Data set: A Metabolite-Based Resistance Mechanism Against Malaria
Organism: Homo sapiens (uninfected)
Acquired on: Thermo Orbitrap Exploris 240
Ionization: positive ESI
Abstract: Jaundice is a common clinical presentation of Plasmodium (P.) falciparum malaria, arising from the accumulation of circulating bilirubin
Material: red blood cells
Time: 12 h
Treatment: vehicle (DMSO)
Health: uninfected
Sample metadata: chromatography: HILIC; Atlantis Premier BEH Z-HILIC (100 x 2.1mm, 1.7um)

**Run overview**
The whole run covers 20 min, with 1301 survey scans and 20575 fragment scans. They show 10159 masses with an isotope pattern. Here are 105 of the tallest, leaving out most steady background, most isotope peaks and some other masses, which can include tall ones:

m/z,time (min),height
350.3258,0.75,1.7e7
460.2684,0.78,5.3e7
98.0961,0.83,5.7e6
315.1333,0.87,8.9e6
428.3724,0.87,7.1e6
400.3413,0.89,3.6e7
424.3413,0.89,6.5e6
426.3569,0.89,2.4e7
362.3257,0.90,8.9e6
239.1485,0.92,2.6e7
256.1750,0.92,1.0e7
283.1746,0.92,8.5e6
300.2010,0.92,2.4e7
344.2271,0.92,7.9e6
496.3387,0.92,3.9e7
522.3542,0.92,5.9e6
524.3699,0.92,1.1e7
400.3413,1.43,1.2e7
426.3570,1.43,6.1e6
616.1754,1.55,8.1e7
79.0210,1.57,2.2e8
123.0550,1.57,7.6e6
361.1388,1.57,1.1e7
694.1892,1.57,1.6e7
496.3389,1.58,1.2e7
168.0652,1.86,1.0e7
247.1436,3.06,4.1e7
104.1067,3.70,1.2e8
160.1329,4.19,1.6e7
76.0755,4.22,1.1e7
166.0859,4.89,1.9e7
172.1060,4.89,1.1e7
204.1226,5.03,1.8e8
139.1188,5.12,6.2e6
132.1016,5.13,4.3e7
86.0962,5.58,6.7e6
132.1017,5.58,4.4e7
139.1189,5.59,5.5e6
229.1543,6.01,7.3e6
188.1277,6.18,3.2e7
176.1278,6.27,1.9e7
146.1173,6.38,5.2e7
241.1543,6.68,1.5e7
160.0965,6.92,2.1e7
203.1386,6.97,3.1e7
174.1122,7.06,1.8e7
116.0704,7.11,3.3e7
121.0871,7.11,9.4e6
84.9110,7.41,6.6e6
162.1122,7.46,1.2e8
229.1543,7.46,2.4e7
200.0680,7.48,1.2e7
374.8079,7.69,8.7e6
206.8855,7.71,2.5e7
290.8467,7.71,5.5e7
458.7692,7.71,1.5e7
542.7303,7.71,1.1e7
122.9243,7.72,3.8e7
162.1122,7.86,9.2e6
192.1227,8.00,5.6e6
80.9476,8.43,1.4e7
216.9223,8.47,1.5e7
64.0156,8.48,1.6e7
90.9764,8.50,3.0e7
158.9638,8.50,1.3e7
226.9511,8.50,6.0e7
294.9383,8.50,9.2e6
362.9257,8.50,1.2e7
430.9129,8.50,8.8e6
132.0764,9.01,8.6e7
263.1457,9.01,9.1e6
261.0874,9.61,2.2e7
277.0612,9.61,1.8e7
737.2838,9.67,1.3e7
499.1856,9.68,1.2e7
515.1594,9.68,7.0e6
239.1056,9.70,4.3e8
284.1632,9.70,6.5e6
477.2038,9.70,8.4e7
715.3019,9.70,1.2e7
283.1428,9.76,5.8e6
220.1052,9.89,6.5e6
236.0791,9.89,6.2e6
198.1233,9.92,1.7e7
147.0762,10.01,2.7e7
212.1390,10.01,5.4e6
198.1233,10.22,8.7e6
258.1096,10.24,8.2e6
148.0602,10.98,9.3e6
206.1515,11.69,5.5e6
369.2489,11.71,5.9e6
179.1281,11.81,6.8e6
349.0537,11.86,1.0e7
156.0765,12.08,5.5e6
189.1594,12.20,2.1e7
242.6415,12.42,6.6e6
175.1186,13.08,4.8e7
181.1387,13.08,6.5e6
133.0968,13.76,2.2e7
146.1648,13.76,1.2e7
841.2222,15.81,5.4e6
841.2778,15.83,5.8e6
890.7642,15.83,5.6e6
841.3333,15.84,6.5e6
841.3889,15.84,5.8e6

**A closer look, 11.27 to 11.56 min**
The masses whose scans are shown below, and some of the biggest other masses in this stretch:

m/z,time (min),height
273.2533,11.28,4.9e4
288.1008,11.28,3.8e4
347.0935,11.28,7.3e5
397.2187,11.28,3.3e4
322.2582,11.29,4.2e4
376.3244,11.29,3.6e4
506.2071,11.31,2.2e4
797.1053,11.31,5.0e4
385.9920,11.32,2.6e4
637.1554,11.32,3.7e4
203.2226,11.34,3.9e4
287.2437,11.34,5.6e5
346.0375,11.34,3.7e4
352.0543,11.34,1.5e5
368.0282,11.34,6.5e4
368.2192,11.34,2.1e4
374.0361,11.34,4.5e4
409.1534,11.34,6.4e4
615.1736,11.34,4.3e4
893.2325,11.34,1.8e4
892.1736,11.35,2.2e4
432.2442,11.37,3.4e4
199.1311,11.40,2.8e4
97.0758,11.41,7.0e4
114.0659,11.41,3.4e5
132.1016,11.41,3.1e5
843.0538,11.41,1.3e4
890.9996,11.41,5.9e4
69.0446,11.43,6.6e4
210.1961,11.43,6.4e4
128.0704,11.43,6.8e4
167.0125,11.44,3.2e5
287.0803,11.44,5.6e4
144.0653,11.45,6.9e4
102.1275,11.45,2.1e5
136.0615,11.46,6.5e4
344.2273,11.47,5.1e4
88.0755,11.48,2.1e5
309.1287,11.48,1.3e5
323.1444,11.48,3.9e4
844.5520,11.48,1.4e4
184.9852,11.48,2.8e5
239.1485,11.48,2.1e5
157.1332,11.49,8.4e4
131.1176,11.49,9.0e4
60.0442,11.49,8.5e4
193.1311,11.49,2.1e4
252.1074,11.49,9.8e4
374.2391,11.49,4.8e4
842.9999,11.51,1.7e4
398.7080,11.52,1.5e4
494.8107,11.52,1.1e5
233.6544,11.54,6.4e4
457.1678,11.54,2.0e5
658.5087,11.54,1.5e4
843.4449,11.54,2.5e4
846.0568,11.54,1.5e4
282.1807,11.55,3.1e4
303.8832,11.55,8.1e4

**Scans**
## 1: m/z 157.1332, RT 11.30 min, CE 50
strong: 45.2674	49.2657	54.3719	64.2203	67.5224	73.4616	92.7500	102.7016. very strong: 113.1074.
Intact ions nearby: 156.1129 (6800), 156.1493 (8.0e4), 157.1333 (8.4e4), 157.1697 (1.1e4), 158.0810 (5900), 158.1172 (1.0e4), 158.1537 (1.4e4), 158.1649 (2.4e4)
Composition C8H17N2O+; not identified further. This scan alone may not settle the call. Some main peaks are unassigned, so the spectrum may be mixed.

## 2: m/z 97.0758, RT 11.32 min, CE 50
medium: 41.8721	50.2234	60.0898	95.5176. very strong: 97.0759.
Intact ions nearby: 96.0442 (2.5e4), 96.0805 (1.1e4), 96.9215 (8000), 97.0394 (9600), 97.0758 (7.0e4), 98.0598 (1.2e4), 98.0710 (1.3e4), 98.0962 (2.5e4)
Composition C5H9N2+; not identified further. This scan alone may not settle the call.

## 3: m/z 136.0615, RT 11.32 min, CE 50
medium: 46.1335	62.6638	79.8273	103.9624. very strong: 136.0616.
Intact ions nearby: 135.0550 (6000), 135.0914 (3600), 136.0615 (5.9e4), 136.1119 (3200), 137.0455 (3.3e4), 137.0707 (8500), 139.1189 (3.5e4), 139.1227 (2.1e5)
Composition C5H6N5+; not identified further. This scan alone may not settle the call.

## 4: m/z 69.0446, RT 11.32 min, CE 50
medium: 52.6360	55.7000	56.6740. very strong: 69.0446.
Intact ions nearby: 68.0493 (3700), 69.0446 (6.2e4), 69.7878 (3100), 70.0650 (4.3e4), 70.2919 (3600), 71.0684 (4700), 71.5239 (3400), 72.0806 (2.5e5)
Composition C3H5N2+; not identified further. May be an in-source fragment.

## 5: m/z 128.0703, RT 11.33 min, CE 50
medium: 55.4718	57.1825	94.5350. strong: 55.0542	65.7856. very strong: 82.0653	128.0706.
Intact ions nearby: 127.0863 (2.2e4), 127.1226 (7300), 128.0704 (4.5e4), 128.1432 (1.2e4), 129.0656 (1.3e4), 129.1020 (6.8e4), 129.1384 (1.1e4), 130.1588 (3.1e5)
Composition C6H10NO2+; not identified further.
Fragment ions:
55.0542: C4H7+ (loss of C2H3NO2)
82.0653: C5H8N+ (loss of CH2O2)
128.0706: C6H10NO2+ precursor
Possible structures (probability):
O=C(O)C1=NCCCC1 as [M+H]+: 31%
Isoguvacine, O=C(O)C1=CCNCC1 as [M+H]+: 7%
O=C(O)C1CCC(O)CN1 as [M+H-H2O]+: 4%
4-Methylene-proline, C=C1CNC(C(=O)O)C1 as [M+H]+: 4%
not listed: 54%

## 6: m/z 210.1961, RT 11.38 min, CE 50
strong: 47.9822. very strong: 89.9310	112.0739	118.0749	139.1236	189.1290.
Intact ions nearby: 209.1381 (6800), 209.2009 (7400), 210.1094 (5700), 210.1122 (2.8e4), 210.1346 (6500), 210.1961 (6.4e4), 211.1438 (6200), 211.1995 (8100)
Best ion formula, uncertain: C12H24N3+. This scan alone may not settle the call. Some main peaks are unassigned, so the spectrum may be mixed.

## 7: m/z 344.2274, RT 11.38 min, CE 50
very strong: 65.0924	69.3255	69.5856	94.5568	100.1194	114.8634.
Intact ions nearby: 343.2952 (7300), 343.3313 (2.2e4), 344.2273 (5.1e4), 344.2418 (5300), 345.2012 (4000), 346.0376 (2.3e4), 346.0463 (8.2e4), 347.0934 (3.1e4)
Best ion formula, uncertain: C14H34NO8+. This scan alone may not settle the call. Some main peaks are unassigned, so the spectrum may be mixed.

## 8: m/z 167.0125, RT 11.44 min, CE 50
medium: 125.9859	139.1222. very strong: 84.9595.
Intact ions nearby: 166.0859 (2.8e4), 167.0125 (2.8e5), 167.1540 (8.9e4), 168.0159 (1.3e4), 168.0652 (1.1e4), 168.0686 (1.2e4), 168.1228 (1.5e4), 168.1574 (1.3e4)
Reads as calcium adduct ion (CaC5H7N2O2+). This scan alone may not settle the call.

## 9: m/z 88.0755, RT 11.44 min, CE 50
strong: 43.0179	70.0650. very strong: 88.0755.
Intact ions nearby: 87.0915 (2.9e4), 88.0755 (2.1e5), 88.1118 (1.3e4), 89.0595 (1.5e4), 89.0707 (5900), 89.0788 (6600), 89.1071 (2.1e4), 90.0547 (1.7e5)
Likely formula C4H9NO ([M+H]+, ion C4H10NO+).
Fragment ions:
43.0179: C2H3O+ (loss of C2H7N)
70.0650: C4H8N+ (loss of H2O)
88.0755: C4H10NO+ precursor
Possible structures for C4H9NO [M+H]+ (probability):
Dimethylacetamide, CC(=O)N(C)C: 12%
3-aminobutan-2-one, CC(=O)C(C)N: 7%
pyrrolidin-3-ol, OC1CCNC1: 4%
2-(1-Aziridinyl)ethanol, OCCN1CC1: 3%
not listed: 74%

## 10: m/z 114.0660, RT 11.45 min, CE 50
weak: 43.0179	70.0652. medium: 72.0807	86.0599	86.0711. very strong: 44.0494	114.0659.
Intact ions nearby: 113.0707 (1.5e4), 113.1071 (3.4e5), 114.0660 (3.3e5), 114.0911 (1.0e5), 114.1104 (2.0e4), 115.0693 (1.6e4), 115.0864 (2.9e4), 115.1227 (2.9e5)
Likely Creatinine, CN1CC(=O)NC1=N (C4H7N3O, [M+H]+). Class: Carboxylic acids and derivatives.
Fragment ions:
43.0179: C2H3O+ (loss of C2H5N3)
44.0494: C2H6N+ (loss of C2H2N2O)
86.0711: C3H8N3+ (loss of CO)
114.0659: C4H8N3O+ precursor
Possible structures for C4H7N3O [M+H]+ (probability):
Creatinine, CN1CC(=O)NC1=N: 87%
not listed: 13%

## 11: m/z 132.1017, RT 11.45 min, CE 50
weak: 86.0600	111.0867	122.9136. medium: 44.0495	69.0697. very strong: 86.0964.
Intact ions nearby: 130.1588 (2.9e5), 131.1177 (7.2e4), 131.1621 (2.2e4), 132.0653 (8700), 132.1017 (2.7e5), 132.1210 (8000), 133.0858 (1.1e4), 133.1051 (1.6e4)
[M+H]+ of C6H13NO2; probably Leucine, CC(C)CC(N)C(=O)O or a near isomer. Class: Carboxylic acids and derivatives.
Fragment ions:
44.0495: C2H6N+ (loss of C4H8O2)
69.0697: C5H9+ (loss of CH5NO2)
86.0964: C5H12N+ (loss of CH2O2)

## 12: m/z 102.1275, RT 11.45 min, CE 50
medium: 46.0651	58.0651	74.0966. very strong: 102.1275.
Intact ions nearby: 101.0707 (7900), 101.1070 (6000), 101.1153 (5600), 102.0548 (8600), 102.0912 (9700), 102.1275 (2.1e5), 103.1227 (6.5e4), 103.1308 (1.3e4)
Likely Triethylamine, CCN(CC)CC (C6H15N, [M+H]+). Class: Organonitrogen compounds.
Fragment ions:
46.0651: C2H8N+ (loss of C4H8)
58.0651: C3H8N+ (loss of C3H8)
74.0966: C4H12N+ (loss of C2H4)
102.1275: C6H16N+ precursor
Possible structures for C6H15N [M+H]+ (probability):
Triethylamine, CCN(CC)CC: 71%
not listed: 29%

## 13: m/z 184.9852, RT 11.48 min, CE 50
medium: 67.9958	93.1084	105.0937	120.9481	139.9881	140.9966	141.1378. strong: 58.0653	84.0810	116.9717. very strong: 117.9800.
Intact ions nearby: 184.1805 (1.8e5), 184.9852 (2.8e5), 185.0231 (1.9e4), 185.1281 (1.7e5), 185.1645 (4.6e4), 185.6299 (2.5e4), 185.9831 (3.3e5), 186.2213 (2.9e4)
Reads as inorganic or metal-containing ion. This scan alone may not settle the call.

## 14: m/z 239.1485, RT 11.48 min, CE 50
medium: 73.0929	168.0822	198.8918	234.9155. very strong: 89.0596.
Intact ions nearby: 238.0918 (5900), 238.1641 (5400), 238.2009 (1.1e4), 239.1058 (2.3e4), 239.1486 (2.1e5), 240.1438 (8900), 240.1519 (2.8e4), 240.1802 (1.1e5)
[M+H]+ of C10H22O6; best candidate, uncertain: pentaethylene glycol, OCCOCCOCCOCCOCCO.
Fragment ions:
89.0596: C4H9O2+
Possible structures for C10H22O6 [M+H]+ (probability):
pentaethylene glycol, OCCOCCOCCOCCOCCO: 52%
not listed: 48%

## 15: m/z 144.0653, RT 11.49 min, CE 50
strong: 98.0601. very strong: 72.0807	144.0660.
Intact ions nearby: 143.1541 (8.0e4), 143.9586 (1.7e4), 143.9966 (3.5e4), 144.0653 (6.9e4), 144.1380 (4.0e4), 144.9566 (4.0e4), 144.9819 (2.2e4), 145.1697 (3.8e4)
Likely formula C6H9NO3 ([M+H]+, ion C6H10NO3+). The spectrum may be mixed.
Fragment ions:
72.0807: C4H10N+ (loss of C2O3)
98.0601: C5H8NO+ (loss of CH2O2)
144.0660: C6H10NO3+ precursor
Possible structures for C6H9NO3 [M+H]+ (probability):
Trimethadione, CN1C(=O)OC(C)(C)C1=O: 23%
not listed: 77%

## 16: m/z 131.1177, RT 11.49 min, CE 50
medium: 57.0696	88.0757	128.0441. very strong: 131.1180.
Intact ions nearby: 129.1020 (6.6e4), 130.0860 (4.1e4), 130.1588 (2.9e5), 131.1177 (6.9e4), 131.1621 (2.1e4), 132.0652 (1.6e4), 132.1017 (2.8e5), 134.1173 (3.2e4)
Likely formula C6H14N2O ([M+H]+, ion C6H15N2O+).
Fragment ions:
57.0696: C4H9+ (loss of C2H6N2O)
88.0757: C4H10NO+ (loss of C2H5N)
131.1180: C6H15N2O+ precursor

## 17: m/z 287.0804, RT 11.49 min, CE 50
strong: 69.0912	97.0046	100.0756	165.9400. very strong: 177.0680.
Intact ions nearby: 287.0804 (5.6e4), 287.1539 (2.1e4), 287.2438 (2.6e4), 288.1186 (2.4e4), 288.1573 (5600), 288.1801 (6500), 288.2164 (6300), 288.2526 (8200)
[M+H]+ of C9H20O6P2; best candidate, uncertain: CCC1(COP(C)(=O)OC)COP(C)(=O)OC1. This scan alone may not settle the call.
Fragment ions:
97.0046: CH6O3P+
177.0680: C7H14O3P+
Possible structures for C9H20O6P2 [M+H]+ (probability):
CCC1(COP(C)(=O)OC)COP(C)(=O)OC1: 65%
not listed: 35%

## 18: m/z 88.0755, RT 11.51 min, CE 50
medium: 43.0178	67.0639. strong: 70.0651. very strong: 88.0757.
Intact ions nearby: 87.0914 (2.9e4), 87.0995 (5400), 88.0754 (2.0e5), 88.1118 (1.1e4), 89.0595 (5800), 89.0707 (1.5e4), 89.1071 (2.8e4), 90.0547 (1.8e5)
Likely formula C4H9NO ([M+H]+, ion C4H10NO+).
Fragment ions:
43.0178: C2H3O+ (loss of C2H7N)
70.0651: C4H8N+ (loss of H2O)
88.0757: C4H10NO+ precursor
Possible structures for C4H9NO [M+H]+ (probability):
2-(1-Aziridinyl)ethanol, OCCN1CC1: 17%
not listed: 83%

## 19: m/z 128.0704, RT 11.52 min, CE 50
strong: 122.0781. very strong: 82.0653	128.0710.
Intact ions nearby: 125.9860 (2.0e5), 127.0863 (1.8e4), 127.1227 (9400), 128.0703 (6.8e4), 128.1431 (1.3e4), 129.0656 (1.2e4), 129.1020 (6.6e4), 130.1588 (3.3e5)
Composition C6H10NO2+; not identified further. This scan alone may not settle the call.
Fragment ions:
82.0653: C5H8N+ (loss of CH2O2)
128.0710: C6H10NO2+ precursor
Possible structures (probability):
O=C(O)C1=NCCCC1 as [M+H]+: 28%
Isoguvacine, O=C(O)C1=CCNCC1 as [M+H]+: 6%
O=C(O)C1CCC(O)CN1 as [M+H-H2O]+: 4%
4-Methylene-proline, C=C1CNC(C(=O)O)C1 as [M+H]+: 4%
not listed: 58%

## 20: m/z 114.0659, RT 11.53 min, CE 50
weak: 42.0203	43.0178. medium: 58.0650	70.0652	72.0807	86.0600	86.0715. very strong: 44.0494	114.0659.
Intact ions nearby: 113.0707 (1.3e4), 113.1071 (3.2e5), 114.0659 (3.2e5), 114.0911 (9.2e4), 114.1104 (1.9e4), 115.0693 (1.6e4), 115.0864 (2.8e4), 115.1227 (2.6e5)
Likely Creatinine, CN1CC(=O)NC1=N (C4H7N3O, [M+H]+). Class: Carboxylic acids and derivatives.
Fragment ions:
43.0178: C2H3O+ (loss of C2H5N3)
44.0494: C2H6N+ (loss of C2H2N2O)
58.0650: C3H8N+ (loss of CN2O)
86.0715: C3H8N3+ (loss of CO)
114.0659: C4H8N3O+ precursor
Possible structures for C4H7N3O [M+H]+ (probability):
Creatinine, CN1CC(=O)NC1=N: 87%
not listed: 13%

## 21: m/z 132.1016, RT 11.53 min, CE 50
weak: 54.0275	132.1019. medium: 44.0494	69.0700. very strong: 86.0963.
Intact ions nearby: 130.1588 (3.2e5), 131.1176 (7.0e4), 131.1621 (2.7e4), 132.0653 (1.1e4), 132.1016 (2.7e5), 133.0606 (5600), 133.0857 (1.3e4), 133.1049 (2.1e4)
[M+H]+ of C6H13NO2; probably Leucine, CC(C)CC(N)C(=O)O or a near isomer. Class: Carboxylic acids and derivatives.
Fragment ions:
44.0494: C2H6N+ (loss of C4H8O2)
69.0700: C5H9+ (loss of CH5NO2)
86.0963: C5H12N+ (loss of CH2O2)
132.1019: C6H14NO2+ precursor

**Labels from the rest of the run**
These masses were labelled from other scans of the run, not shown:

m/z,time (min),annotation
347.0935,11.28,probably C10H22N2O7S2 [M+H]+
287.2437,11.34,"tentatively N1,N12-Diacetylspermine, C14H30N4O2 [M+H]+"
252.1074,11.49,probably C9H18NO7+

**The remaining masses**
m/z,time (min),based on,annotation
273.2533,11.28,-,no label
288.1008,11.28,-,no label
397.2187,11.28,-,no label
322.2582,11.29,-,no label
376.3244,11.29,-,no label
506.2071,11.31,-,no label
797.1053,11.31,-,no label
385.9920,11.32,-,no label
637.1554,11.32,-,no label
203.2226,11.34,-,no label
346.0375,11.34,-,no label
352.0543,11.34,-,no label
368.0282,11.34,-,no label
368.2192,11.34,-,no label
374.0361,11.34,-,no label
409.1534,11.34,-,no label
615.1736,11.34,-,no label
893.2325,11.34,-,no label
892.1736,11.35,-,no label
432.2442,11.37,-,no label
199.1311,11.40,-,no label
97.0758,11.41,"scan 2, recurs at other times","probably C5H9N2+ (perhaps background, or a peak's tail)"
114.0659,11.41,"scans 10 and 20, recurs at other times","likely Creatinine, C4H7N3O [M+H]+ (perhaps background, or a peak's tail)"
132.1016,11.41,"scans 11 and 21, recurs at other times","likely Leucine or an isomer, C6H13NO2 [M+H]+ (perhaps background, or a peak's tail)"
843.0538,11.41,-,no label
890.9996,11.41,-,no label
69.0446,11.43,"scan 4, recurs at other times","probably C3H5N2+ (perhaps background, or a peak's tail)"
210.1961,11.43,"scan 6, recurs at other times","tentatively C12H24N3+ (the spectrum may be mixed) (perhaps background, or a peak's tail)"
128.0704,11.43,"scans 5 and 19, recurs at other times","C6H10NO2+ (perhaps background, or a peak's tail)"
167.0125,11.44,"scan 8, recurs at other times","probably a calcium adduct ion (perhaps background, or a peak's tail)"
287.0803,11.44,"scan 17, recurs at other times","tentatively CCC1(COP(C)(=O)OC)COP(C)(=O)OC1, C9H20O6P2 [M+H]+, usually a lab contaminant (perhaps background, or a peak's tail)"
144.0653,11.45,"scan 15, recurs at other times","probably C6H9NO3 [M+H]+ (the spectrum may be mixed) (perhaps background, or a peak's tail)"
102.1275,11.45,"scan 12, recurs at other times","likely Triethylamine, C6H15N [M+H]+, usually a lab contaminant (perhaps background, or a peak's tail)"
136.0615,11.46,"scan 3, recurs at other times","probably C5H6N5+ (perhaps background, or a peak's tail)"
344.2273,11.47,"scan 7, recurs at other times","tentatively C14H34NO8+ (the spectrum may be mixed) (perhaps background, or a peak's tail)"
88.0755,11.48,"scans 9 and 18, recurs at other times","probably C4H9NO [M+H]+ (perhaps background, or a peak's tail)"
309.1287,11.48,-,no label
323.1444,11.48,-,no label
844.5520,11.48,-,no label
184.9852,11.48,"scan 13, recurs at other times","probably an inorganic or metal-containing ion (perhaps background, or a peak's tail)"
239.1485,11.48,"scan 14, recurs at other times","tentatively pentaethylene glycol, C10H22O6 [M+H]+, usually a lab contaminant (perhaps background, or a peak's tail)"
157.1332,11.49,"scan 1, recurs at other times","probably C8H17N2O+ (the spectrum may be mixed) (perhaps background, or a peak's tail)"
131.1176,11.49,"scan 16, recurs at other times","probably C6H14N2O [M+H]+ (perhaps background, or a peak's tail)"
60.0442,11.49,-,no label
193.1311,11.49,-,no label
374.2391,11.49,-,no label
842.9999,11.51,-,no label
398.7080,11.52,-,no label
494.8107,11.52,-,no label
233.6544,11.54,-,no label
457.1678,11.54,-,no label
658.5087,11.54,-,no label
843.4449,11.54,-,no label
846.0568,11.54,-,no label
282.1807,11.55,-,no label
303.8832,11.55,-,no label